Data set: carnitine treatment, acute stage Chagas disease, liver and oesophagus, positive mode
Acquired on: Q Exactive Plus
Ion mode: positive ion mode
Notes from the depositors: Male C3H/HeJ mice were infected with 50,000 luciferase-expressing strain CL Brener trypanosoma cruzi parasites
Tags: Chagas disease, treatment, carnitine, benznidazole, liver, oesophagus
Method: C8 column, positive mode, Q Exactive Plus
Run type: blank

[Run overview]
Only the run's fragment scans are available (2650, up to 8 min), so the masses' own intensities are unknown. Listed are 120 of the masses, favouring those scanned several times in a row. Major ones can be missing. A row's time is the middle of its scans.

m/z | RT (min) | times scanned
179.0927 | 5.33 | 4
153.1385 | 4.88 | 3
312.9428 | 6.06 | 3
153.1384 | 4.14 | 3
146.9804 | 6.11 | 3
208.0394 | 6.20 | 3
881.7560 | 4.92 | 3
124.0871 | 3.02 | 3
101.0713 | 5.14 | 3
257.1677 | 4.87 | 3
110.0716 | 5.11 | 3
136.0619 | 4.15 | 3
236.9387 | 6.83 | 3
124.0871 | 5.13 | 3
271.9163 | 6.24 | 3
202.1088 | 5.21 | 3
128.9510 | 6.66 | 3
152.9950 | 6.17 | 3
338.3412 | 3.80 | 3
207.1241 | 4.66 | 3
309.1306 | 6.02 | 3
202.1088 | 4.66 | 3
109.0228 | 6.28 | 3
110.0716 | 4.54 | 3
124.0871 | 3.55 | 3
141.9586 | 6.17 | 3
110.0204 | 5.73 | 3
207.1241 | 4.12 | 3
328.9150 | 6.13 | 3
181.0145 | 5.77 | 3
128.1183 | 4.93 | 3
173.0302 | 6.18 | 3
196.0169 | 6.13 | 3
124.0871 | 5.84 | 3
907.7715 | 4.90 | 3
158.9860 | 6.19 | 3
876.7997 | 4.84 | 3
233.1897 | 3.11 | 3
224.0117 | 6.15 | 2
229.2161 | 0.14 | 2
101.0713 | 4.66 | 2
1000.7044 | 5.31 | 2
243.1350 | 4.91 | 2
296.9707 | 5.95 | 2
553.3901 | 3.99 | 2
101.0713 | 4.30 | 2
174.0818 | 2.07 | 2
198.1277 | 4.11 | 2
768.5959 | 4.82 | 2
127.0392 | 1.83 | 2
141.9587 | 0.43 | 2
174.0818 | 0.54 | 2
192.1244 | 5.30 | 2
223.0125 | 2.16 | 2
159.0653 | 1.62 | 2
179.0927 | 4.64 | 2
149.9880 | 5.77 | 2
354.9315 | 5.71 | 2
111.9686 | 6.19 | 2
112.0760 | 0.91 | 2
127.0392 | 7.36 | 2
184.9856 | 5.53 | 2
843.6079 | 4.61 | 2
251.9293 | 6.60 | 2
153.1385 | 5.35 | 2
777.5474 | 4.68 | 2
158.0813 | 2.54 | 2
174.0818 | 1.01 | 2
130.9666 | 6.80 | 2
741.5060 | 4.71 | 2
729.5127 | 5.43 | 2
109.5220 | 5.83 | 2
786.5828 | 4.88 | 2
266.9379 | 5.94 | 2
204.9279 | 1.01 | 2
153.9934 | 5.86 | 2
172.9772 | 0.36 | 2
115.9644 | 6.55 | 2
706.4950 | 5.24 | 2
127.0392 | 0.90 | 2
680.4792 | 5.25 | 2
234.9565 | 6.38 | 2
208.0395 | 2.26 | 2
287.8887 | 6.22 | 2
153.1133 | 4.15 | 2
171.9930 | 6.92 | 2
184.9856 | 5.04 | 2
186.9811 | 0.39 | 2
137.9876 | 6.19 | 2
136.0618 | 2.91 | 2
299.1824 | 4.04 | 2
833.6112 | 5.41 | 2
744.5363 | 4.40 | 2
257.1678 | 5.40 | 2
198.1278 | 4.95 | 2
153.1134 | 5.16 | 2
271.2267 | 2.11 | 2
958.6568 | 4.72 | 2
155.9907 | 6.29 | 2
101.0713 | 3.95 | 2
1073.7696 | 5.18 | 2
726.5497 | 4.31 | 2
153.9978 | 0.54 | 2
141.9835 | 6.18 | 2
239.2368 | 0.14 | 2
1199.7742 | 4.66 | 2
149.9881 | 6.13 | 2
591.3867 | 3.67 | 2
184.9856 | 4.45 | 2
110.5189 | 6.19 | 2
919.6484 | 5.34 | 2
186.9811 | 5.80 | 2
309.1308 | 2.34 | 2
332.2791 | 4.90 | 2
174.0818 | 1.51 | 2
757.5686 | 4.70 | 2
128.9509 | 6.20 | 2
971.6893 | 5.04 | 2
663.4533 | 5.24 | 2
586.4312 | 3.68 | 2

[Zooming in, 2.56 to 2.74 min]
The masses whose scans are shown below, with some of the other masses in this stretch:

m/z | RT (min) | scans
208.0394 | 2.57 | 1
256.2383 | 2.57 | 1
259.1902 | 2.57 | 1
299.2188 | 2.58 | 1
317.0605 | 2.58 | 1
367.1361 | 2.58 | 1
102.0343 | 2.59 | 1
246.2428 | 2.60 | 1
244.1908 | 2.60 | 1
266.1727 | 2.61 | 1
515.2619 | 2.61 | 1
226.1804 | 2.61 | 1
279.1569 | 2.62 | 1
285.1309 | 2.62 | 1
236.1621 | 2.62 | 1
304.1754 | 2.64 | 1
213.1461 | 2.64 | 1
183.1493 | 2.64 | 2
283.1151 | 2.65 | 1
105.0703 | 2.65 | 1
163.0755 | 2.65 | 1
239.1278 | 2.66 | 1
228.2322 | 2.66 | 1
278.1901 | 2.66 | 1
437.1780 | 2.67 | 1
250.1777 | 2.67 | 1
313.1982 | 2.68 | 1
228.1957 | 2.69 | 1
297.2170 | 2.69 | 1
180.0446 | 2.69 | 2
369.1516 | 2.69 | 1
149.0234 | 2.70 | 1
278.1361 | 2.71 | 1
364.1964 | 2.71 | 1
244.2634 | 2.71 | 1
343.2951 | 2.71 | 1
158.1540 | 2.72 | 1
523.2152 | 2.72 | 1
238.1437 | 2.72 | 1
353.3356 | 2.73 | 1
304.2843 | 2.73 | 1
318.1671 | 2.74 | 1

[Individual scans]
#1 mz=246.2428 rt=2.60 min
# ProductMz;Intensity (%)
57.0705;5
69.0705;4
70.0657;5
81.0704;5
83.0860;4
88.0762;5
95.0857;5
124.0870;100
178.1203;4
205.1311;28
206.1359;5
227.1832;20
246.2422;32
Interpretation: Ion C14H32NO2+, likely [M+NH4]+ of C14H28O2; structure open.

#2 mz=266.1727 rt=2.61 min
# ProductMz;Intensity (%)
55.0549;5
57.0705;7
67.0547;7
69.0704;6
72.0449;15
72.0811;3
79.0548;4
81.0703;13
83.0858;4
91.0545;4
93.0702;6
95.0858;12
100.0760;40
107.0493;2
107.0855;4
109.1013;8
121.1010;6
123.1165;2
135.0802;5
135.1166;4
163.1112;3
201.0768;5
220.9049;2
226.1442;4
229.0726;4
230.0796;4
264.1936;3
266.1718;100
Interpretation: Ion formula C13H25NNaO3+; adduct and structure open. This ion alone may not settle the call. (p = 0.92).
Peaks: m/z 55.0549 C4H7+; m/z 57.0705 C4H9+; m/z 67.0547 C5H7+ loss of C8H18NNaO3; m/z 69.0704 C5H9+ loss of C8H16NNaO3; m/z 72.0449 C3H6NO+ loss of C10H19NaO2; m/z 72.0811 C4H10N+ loss of C9H15NaO3; m/z 79.0548 C6H7+; m/z 81.0703 C6H9+ loss of C7H16NNaO3; m/z 83.0858 C6H11+ loss of C7H14NNaO3; m/z 91.0545 C7H7+; m/z 93.0702 C7H9+; m/z 95.0858 C7H11+ loss of C6H14NNaO3; m/z 100.0760 C5H10NO+ loss of C8H15NaO2; m/z 107.0493 C7H7O+; m/z 107.0855 C8H11+; m/z 109.1013 C8H13+ loss of C5H12NNaO3; m/z 121.1010 C9H13+; m/z 123.1165 C9H15+ loss of C4H10NNaO3; m/z 135.0802 C9H11O+; m/z 135.1166 C10H15+; m/z 163.1112 C11H15O+; m/z 266.1718 C13H25NNaO3+ precursor

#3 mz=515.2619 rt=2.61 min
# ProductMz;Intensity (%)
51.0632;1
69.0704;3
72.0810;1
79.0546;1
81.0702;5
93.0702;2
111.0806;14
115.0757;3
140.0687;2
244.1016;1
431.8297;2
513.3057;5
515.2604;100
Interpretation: Fragments with one fitting formula: 115.0757 C6H11O2+, 111.0806 C7H11O+, 93.0702 C7H9+, 81.0702 C6H9+, 79.0546 C6H7+, 72.0810 C4H10N+, 69.0704 C5H9+. No confident formula. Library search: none.

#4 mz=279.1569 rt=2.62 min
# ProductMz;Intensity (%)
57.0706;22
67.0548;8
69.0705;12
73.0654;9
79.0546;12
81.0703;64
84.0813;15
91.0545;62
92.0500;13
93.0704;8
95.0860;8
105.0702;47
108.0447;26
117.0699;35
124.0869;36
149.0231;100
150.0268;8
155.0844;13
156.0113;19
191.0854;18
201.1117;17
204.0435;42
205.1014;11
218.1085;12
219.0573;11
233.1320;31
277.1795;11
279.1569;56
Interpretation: Fragments with one fitting formula: 124.0869 C6H10N3+, 95.0860 C7H11+, 93.0704 C7H9+, 92.0500 C6H6N+, 84.0813 C5H10N+, 81.0703 C6H9+, 79.0546 C6H7+, 73.0654 C4H9O+, 69.0705 C5H9+, 67.0548 C5H7+, 57.0706 C4H9+. No confident formula. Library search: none.

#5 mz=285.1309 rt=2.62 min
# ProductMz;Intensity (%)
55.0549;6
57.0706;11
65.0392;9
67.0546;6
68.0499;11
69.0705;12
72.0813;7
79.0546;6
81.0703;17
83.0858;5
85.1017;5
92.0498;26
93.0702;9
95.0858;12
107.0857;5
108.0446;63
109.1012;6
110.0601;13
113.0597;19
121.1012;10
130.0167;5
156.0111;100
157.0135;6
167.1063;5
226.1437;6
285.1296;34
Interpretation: Ion formula probably C12H22NaO6+. The call may need more than this one scan. Much of the strong signal is not assigned to this ion.

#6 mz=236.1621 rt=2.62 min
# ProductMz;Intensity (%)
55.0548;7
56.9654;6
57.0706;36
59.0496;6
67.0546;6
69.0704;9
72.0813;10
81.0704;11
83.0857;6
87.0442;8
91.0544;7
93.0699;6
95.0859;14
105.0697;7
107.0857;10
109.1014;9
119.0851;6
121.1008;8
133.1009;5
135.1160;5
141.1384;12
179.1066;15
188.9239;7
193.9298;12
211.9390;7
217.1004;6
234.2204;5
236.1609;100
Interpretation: Ion formula C12H23NNaO2+; adduct and structure open. This ion alone may not settle the call. (p = 0.98).
Peaks: m/z 55.0548 C4H7+ loss of C8H16NNaO2; m/z 57.0706 C4H9+ loss of C8H14NNaO2; m/z 59.0496 C3H7O+ loss of C9H16NNaO; m/z 67.0546 C5H7+ loss of C7H16NNaO2; m/z 69.0704 C5H9+ loss of C7H14NNaO2; m/z 72.0813 C4H10N+ loss of C8H13NaO2; m/z 81.0704 C6H9+ loss of C6H14NNaO2; m/z 83.0857 C6H11+ loss of C6H12NNaO2; m/z 87.0442 C4H7O2+ loss of C8H16NNa; m/z 91.0544 C7H7+; m/z 93.0699 C7H9+; m/z 95.0859 C7H11+ loss of C5H12NNaO2; m/z 105.0697 C8H9+; m/z 107.0857 C8H11+; m/z 109.1014 C8H13+ loss of C4H10NNaO2; m/z 119.0851 C9H11+; m/z 121.1008 C9H13+; m/z 133.1009 C10H13+; m/z 135.1160 C10H15+; m/z 236.1609 C12H23NNaO2+ precursor

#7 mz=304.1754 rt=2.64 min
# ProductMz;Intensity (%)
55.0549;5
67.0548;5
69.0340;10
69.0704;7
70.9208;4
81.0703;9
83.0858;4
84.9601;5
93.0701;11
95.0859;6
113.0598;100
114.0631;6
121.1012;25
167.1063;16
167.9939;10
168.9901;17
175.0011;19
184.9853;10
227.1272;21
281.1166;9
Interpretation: Ion formula probably C14H26NO6+. (p = 0.81).
Peaks: m/z 55.0549 C4H7+; m/z 67.0548 C5H7+; m/z 69.0340 C4H5O+; m/z 69.0704 C5H9+; m/z 81.0703 C6H9+; m/z 83.0858 C6H11+; m/z 93.0701 C7H9+; m/z 95.0859 C7H11+; m/z 113.0598 C6H9O2+ loss of C8H17NO4; m/z 121.1012 C9H13+ loss of C5H13NO6; m/z 167.1063 C10H15O2+ loss of C4H11NO4; m/z 227.1272 C12H19O4+ loss of C2H7NO2

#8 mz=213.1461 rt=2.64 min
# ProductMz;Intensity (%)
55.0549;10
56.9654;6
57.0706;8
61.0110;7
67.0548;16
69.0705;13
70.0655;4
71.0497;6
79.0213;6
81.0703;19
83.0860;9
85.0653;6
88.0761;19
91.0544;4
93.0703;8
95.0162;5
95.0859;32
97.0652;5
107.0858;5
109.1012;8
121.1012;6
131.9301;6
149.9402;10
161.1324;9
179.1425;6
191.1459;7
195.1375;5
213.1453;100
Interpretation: Fragments with one fitting formula: 57.0706 C4H9+. No confident formula. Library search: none.

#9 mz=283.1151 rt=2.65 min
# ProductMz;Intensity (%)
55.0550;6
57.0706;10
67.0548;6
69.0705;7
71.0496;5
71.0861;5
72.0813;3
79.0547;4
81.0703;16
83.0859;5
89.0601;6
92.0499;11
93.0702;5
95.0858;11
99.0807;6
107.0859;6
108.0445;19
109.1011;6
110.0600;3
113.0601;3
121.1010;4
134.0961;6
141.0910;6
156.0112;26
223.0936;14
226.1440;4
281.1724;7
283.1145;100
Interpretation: Ion formula probably C12H20NaO6+. This ion alone may not settle the call. (p = 0.71).
Peaks: m/z 55.0550 C4H7+; m/z 57.0706 C4H9+; m/z 67.0548 C5H7+; m/z 69.0705 C5H9+; m/z 71.0496 C4H7O+; m/z 71.0861 C5H11+; m/z 79.0547 C6H7+; m/z 81.0703 C6H9+; m/z 83.0859 C6H11+; m/z 89.0601 C4H9O2+ loss of C8H11NaO4; m/z 93.0702 C7H9+ loss of C5H11NaO6; m/z 95.0858 C7H11+ loss of C5H9NaO6; m/z 99.0807 C6H11O+ loss of C6H9NaO5; m/z 107.0859 C8H11+ loss of C4H9NaO6; m/z 109.1011 C8H13+ loss of C4H7NaO6; m/z 113.0601 C6H9O2+ loss of C6H11NaO4; m/z 121.1010 C9H13+ loss of C3H7NaO6; m/z 141.0910 C8H13O2+ loss of C4H7NaO4; m/z 223.0936 C10H16NaO4+ loss of C2H4O2; m/z 283.1145 C12H20NaO6+ precursor

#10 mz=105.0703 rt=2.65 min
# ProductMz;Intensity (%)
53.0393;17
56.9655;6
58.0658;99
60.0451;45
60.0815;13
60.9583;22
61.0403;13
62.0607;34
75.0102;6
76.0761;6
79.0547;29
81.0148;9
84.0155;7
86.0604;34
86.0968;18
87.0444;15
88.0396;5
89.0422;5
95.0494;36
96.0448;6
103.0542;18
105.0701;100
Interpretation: Fragments with one fitting formula: 103.0542 C8H7+, 79.0547 C6H7+, 53.0393 C4H5+. No confident formula. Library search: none.

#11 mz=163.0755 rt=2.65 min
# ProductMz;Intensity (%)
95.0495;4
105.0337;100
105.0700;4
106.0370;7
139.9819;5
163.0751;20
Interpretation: Ion formula C10H11O2+; adduct and structure open. Possibly formed in the source. (p = 1.00).
Peaks: m/z 95.0495 C6H7O+ loss of C4H4O; m/z 105.0337 C7H5O+ loss of C3H6O; m/z 105.0700 C8H9+ loss of C2H2O2; m/z 163.0751 C10H11O2+ precursor

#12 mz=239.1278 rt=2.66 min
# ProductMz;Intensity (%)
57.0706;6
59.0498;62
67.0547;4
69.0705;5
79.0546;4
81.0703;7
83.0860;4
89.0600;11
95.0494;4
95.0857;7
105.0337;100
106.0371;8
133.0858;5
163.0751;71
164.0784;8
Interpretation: Ion C13H19O4+, likely [M+H]+ of C13H18O4; structure open. (p = 0.95).
Structure candidates for C13H18O4 [M+H]+, most likely first: 2-[2-(2-methoxyethoxy)ethoxy]-1-phenylethanone, COCCOCCOCC(=O)c1ccccc1: 0.14; 1-(2-hydroxypropoxy)propan-2-yl benzoate, CC(O)COCC(C)OC(=O)c1ccccc1: 0.09; not listed: 0.77
Peaks: m/z 57.0706 C4H9+ loss of C9H10O4; m/z 59.0498 C3H7O+ loss of C10H12O3; m/z 67.0547 C5H7+ loss of C8H12O4; m/z 69.0705 C5H9+ loss of C8H10O4; m/z 79.0546 C6H7+ loss of C7H12O4; m/z 81.0703 C6H9+ loss of C7H10O4; m/z 83.0860 C6H11+ loss of C7H8O4; m/z 89.0600 C4H9O2+ loss of C9H10O2; m/z 95.0494 C6H7O+ loss of C7H12O3; m/z 95.0857 C7H11+ loss of C6H8O4; m/z 105.0337 C7H5O+ loss of C6H14O3; m/z 133.0858 C6H13O3+ loss of C7H6O; m/z 163.0751 C10H11O2+ loss of C3H8O2

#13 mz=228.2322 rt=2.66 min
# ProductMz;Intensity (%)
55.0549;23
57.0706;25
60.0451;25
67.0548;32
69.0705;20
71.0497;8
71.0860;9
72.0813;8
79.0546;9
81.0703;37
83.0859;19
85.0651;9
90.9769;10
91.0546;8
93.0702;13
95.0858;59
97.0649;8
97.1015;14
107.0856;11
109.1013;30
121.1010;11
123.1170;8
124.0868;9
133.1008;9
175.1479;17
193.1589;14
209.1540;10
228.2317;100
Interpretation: Ion C14H30NO+, likely [M+H]+ of C14H29NO; structure open. (p = 0.93).
Structure candidates for C14H29NO [M+H]+, most likely first: 2-aminotetradec-3-en-1-ol, CCCCCCCCCCC=CC(N)CO: 0.27; not listed: 0.73
Peaks: m/z 55.0549 C4H7+ loss of C10H23NO; m/z 57.0706 C4H9+ loss of C10H21NO; m/z 60.0451 C2H6NO+ loss of C12H24; m/z 67.0548 C5H7+; m/z 69.0705 C5H9+ loss of C9H21NO; m/z 71.0497 C4H7O+ loss of C10H23N; m/z 71.0860 C5H11+ loss of C9H19NO; m/z 72.0813 C4H10N+ loss of C10H20O; m/z 79.0546 C6H7+; m/z 81.0703 C6H9+; m/z 83.0859 C6H11+ loss of C8H19NO; m/z 85.0651 C5H9O+ loss of C9H21N; m/z 93.0702 C7H9+; m/z 95.0858 C7H11+; m/z 97.0649 C6H9O+; m/z 97.1015 C7H13+ loss of C7H17NO; m/z 107.0856 C8H11+; m/z 109.1013 C8H13+; m/z 121.1010 C9H13+; m/z 123.1170 C9H15+; m/z 228.2317 C14H30NO+ precursor

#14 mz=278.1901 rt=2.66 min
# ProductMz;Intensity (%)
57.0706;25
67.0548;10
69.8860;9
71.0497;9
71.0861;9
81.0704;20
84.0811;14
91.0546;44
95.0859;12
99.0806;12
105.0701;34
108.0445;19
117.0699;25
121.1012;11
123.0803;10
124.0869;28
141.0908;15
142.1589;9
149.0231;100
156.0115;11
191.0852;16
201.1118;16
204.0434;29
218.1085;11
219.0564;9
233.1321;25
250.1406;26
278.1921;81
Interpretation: Ion formula C20H24N+; adduct and structure open.

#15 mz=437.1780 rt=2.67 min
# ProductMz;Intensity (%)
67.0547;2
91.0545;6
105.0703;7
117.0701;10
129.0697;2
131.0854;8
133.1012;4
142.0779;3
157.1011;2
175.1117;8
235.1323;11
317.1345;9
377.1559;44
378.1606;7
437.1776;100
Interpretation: Ion C20H30NaO9+, likely [M+Na]+ of C20H30O9; structure open. (p = 0.97).
Peaks: m/z 67.0547 C5H7+; m/z 91.0545 C7H7+; m/z 105.0703 C8H9+; m/z 117.0701 C9H9+; m/z 129.0697 C10H9+; m/z 131.0854 C10H11+; m/z 133.1012 C10H13+; m/z 157.1011 C12H13+; m/z 175.1117 C12H15O+; m/z 235.1323 C14H19O3+; m/z 317.1345 C16H22NaO5+ loss of C4H8O4; m/z 377.1559 C18H26NaO7+ loss of C2H4O2; m/z 437.1776 C20H30NaO9+ precursor

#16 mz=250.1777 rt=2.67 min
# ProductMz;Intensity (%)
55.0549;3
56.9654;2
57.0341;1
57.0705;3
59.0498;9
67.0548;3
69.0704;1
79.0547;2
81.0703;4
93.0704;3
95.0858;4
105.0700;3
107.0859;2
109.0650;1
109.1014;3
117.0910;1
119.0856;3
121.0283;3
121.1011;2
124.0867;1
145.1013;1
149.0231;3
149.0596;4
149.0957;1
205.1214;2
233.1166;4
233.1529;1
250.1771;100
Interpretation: Ion formula C13H25NNaO2+; adduct and structure open. This ion alone may not settle the call. (p = 0.97).
Peaks: m/z 55.0549 C4H7+ loss of C9H18NNaO2; m/z 57.0341 C3H5O+ loss of C10H20NNaO; m/z 57.0705 C4H9+ loss of C9H16NNaO2; m/z 59.0498 C3H7O+ loss of C10H18NNaO; m/z 67.0548 C5H7+ loss of C8H18NNaO2; m/z 69.0704 C5H9+ loss of C8H16NNaO2; m/z 79.0547 C6H7+; m/z 81.0703 C6H9+ loss of C7H16NNaO2; m/z 93.0704 C7H9+; m/z 95.0858 C7H11+ loss of C6H14NNaO2; m/z 105.0700 C8H9+; m/z 107.0859 C8H11+; m/z 109.0650 C7H9O+; m/z 109.1014 C8H13+ loss of C5H12NNaO2; m/z 117.0910 C6H13O2+ loss of C7H12NNa; m/z 119.0856 C9H11+; m/z 121.1011 C9H13+; m/z 145.1013 C11H13+; m/z 149.0957 C10H13O+; m/z 250.1771 C13H25NNaO2+ precursor

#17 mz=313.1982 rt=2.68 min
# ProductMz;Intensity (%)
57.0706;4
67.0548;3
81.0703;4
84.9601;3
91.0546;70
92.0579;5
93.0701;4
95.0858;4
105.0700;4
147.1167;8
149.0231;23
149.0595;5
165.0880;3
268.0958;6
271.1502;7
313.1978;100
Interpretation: Ion C15H30NaO5+, likely [M+Na]+ of C15H30O5; structure open. This ion alone may not settle the call. (p = 0.76).
Peaks: m/z 57.0706 C4H9+; m/z 67.0548 C5H7+; m/z 81.0703 C6H9+; m/z 91.0546 C7H7+; m/z 93.0701 C7H9+; m/z 95.0858 C7H11+; m/z 105.0700 C8H9+; m/z 147.1167 C11H15+; m/z 165.0880 C8H14NaO2+ loss of C7H16O3; m/z 313.1978 C15H30NaO5+ precursor

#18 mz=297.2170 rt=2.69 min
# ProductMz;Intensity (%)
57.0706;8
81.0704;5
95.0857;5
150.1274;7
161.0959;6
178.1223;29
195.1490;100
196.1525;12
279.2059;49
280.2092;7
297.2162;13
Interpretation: Ion formula C16H29N2O3+; adduct and structure open. (p = 0.97).
Peaks: m/z 57.0706 C4H9+; m/z 81.0704 C6H9+; m/z 95.0857 C7H11+; m/z 150.1274 C10H16N+ loss of C6H13NO3; m/z 161.0959 C11H13O+; m/z 178.1223 C11H16NO+ loss of C5H13NO2; m/z 195.1490 C11H19N2O+ loss of C5H10O2; m/z 279.2059 C16H27N2O2+ loss of H2O; m/z 297.2162 C16H29N2O3+ precursor

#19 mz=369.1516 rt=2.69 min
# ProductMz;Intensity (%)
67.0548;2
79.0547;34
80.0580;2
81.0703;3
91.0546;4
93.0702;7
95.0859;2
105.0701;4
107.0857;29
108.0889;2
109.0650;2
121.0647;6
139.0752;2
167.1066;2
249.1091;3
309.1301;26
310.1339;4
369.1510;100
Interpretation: Ion C16H26NaO8+, likely [M+Na]+ of C16H26O8; structure open. (p = 0.93).
Structure candidates for C16H26O8 [M+Na]+, most likely first: 3,6,8-triacetyloxyoctyl acetate, CC(=O)OCCC(CCC(CCOC(C)=O)OC(C)=O)OC(C)=O: 0.36; [6-acetyloxy-2,5-bis(acetyloxymethyl)hexyl] acetate, CC(=O)OCC(CCC(COC(C)=O)COC(C)=O)COC(C)=O: 0.07; (3,5,6-triacetyloxy-2-methylheptyl) acetate, CC(=O)OCC(C)C(CC(OC(C)=O)C(C)OC(C)=O)OC(C)=O: 0.06; not listed: 0.51
Peaks: m/z 67.0548 C5H7+; m/z 79.0547 C6H7+; m/z 81.0703 C6H9+; m/z 91.0546 C7H7+; m/z 93.0702 C7H9+; m/z 95.0859 C7H11+; m/z 105.0701 C8H9+; m/z 107.0857 C8H11+; m/z 109.0650 C7H9O+; m/z 121.0647 C8H9O+; m/z 139.0752 C8H11O2+; m/z 167.1066 C10H15O2+; m/z 249.1091 C12H18NaO4+ loss of C4H8O4; m/z 309.1301 C14H22NaO6+ loss of C2H4O2; m/z 369.1510 C16H26NaO8+ precursor

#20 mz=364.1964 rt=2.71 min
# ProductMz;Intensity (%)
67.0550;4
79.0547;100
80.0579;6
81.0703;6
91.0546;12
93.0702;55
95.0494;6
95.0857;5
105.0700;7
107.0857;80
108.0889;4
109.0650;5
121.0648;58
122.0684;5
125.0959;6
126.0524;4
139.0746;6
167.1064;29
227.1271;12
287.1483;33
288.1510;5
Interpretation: Elutes with scan 19, and together they fit one molecule, C16H26O8, as [M+Na]+ there and [M+NH4]+ here. The ion is then C16H30NO8+.
Structure candidates for C16H26O8 [M+NH4]+, most likely first: 3,6,8-triacetyloxyoctyl acetate, CC(=O)OCCC(CCC(CCOC(C)=O)OC(C)=O)OC(C)=O: 0.17; [6-acetyloxy-2,5-bis(acetyloxymethyl)hexyl] acetate, CC(=O)OCC(CCC(COC(C)=O)COC(C)=O)COC(C)=O: 0.09; 2,7,8-triacetyloxyoctyl acetate, CC(=O)OCC(CCCCC(COC(C)=O)OC(C)=O)OC(C)=O: 0.08; (3,5,6-triacetyloxy-2-methylheptyl) acetate, CC(=O)OCC(C)C(CC(OC(C)=O)C(C)OC(C)=O)OC(C)=O: 0.08; not listed: 0.58
Peaks: m/z 67.0550 C5H7+; m/z 79.0547 C6H7+; m/z 81.0703 C6H9+; m/z 91.0546 C7H7+; m/z 93.0702 C7H9+; m/z 95.0494 C6H7O+; m/z 95.0857 C7H11+; m/z 105.0700 C8H9+; m/z 107.0857 C8H11+; m/z 109.0650 C7H9O+; m/z 121.0648 C8H9O+; m/z 125.0959 C8H13O+; m/z 139.0746 C8H11O2+; m/z 167.1064 C10H15O2+ loss of C6H15NO6; m/z 227.1271 C12H19O4+ loss of C4H11NO4; m/z 287.1483 C14H23O6+ loss of C2H7NO2

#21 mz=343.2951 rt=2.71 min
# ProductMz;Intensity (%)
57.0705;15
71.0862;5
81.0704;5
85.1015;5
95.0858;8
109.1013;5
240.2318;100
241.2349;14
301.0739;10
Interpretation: Tentative: Lauramidopropyl betaine (C19H38N2O3, [M+H]+), CCCCCCCCCCCC(=O)NCCC[N+](C)(C)CC(=O)[O-], or a close isomer. Chain, branch and double-bond positions are not determined.
Peaks: m/z 57.0705 C4H9+; m/z 71.0862 C5H11+; m/z 81.0704 C6H9+; m/z 85.1015 C6H13+; m/z 95.0858 C7H11+; m/z 109.1013 C8H13+; m/z 240.2318 C15H30NO+ loss of C4H9NO2

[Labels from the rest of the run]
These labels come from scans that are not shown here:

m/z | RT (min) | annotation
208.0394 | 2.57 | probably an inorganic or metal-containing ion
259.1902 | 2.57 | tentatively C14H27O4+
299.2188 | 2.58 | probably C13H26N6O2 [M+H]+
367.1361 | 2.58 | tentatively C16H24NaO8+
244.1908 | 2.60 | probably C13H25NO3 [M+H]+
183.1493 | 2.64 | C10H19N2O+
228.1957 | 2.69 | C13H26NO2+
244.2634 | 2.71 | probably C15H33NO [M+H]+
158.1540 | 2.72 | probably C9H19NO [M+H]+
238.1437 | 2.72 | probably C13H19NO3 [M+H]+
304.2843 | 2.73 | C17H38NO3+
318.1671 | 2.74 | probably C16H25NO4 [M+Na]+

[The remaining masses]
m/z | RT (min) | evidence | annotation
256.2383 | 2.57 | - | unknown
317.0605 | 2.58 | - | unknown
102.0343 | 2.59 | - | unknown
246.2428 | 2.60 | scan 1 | probably C14H28O2 [M+NH4]+
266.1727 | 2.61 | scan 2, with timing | probably [M+Na]+ of the molecule that gives 244.1908 (C13H25NO3)
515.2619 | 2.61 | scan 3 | unknown
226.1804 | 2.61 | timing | probably [M+H-H2O]+ of the molecule that gives 244.1908 (C13H25NO3)
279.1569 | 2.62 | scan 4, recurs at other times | unknown (perhaps background, or a peak's tail)
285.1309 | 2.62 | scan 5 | tentatively C12H22NaO6+ (the spectrum may be mixed)
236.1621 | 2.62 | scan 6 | probably C12H23NNaO2+
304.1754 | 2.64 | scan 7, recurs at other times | tentatively C14H26NO6+ (perhaps background, or a peak's tail)
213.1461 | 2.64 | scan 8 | unknown
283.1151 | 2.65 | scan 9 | tentatively C12H20NaO6+
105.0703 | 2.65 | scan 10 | unknown
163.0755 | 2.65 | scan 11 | C10H11O2+
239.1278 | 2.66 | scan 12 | probably C13H18O4 [M+H]+
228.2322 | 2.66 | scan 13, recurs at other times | probably C14H29NO [M+H]+ (perhaps background, or a peak's tail)
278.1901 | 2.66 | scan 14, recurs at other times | probably C20H24N+ (perhaps background, or a peak's tail)
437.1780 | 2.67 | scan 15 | probably C20H30O9 [M+Na]+
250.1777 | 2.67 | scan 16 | probably C13H25NNaO2+
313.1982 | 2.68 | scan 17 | probably C15H30O5 [M+Na]+
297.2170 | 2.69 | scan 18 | C16H29N2O3+
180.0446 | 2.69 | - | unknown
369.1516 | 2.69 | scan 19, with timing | probably [M+Na]+ of the molecule that gives 364.1964 (C16H26O8)
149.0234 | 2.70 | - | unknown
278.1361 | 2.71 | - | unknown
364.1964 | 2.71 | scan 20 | probably C16H26O8 [M+NH4]+
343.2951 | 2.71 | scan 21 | tentatively Lauramidopropyl betaine or an isomer, C19H38N2O3 [M+H]+, usually a lab contaminant
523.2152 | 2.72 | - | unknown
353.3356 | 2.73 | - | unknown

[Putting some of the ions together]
- At 2.60 min, 3 masses probably come from one molecule, C13H25NO3: 244.1908 [M+H]+, 266.1727 [M+Na]+ and 226.1804 [M+H-H2O]+.
- At 2.71 min, 2 masses probably come from one molecule, C16H26O8: 364.1964 [M+NH4]+ and 369.1516 [M+Na]+.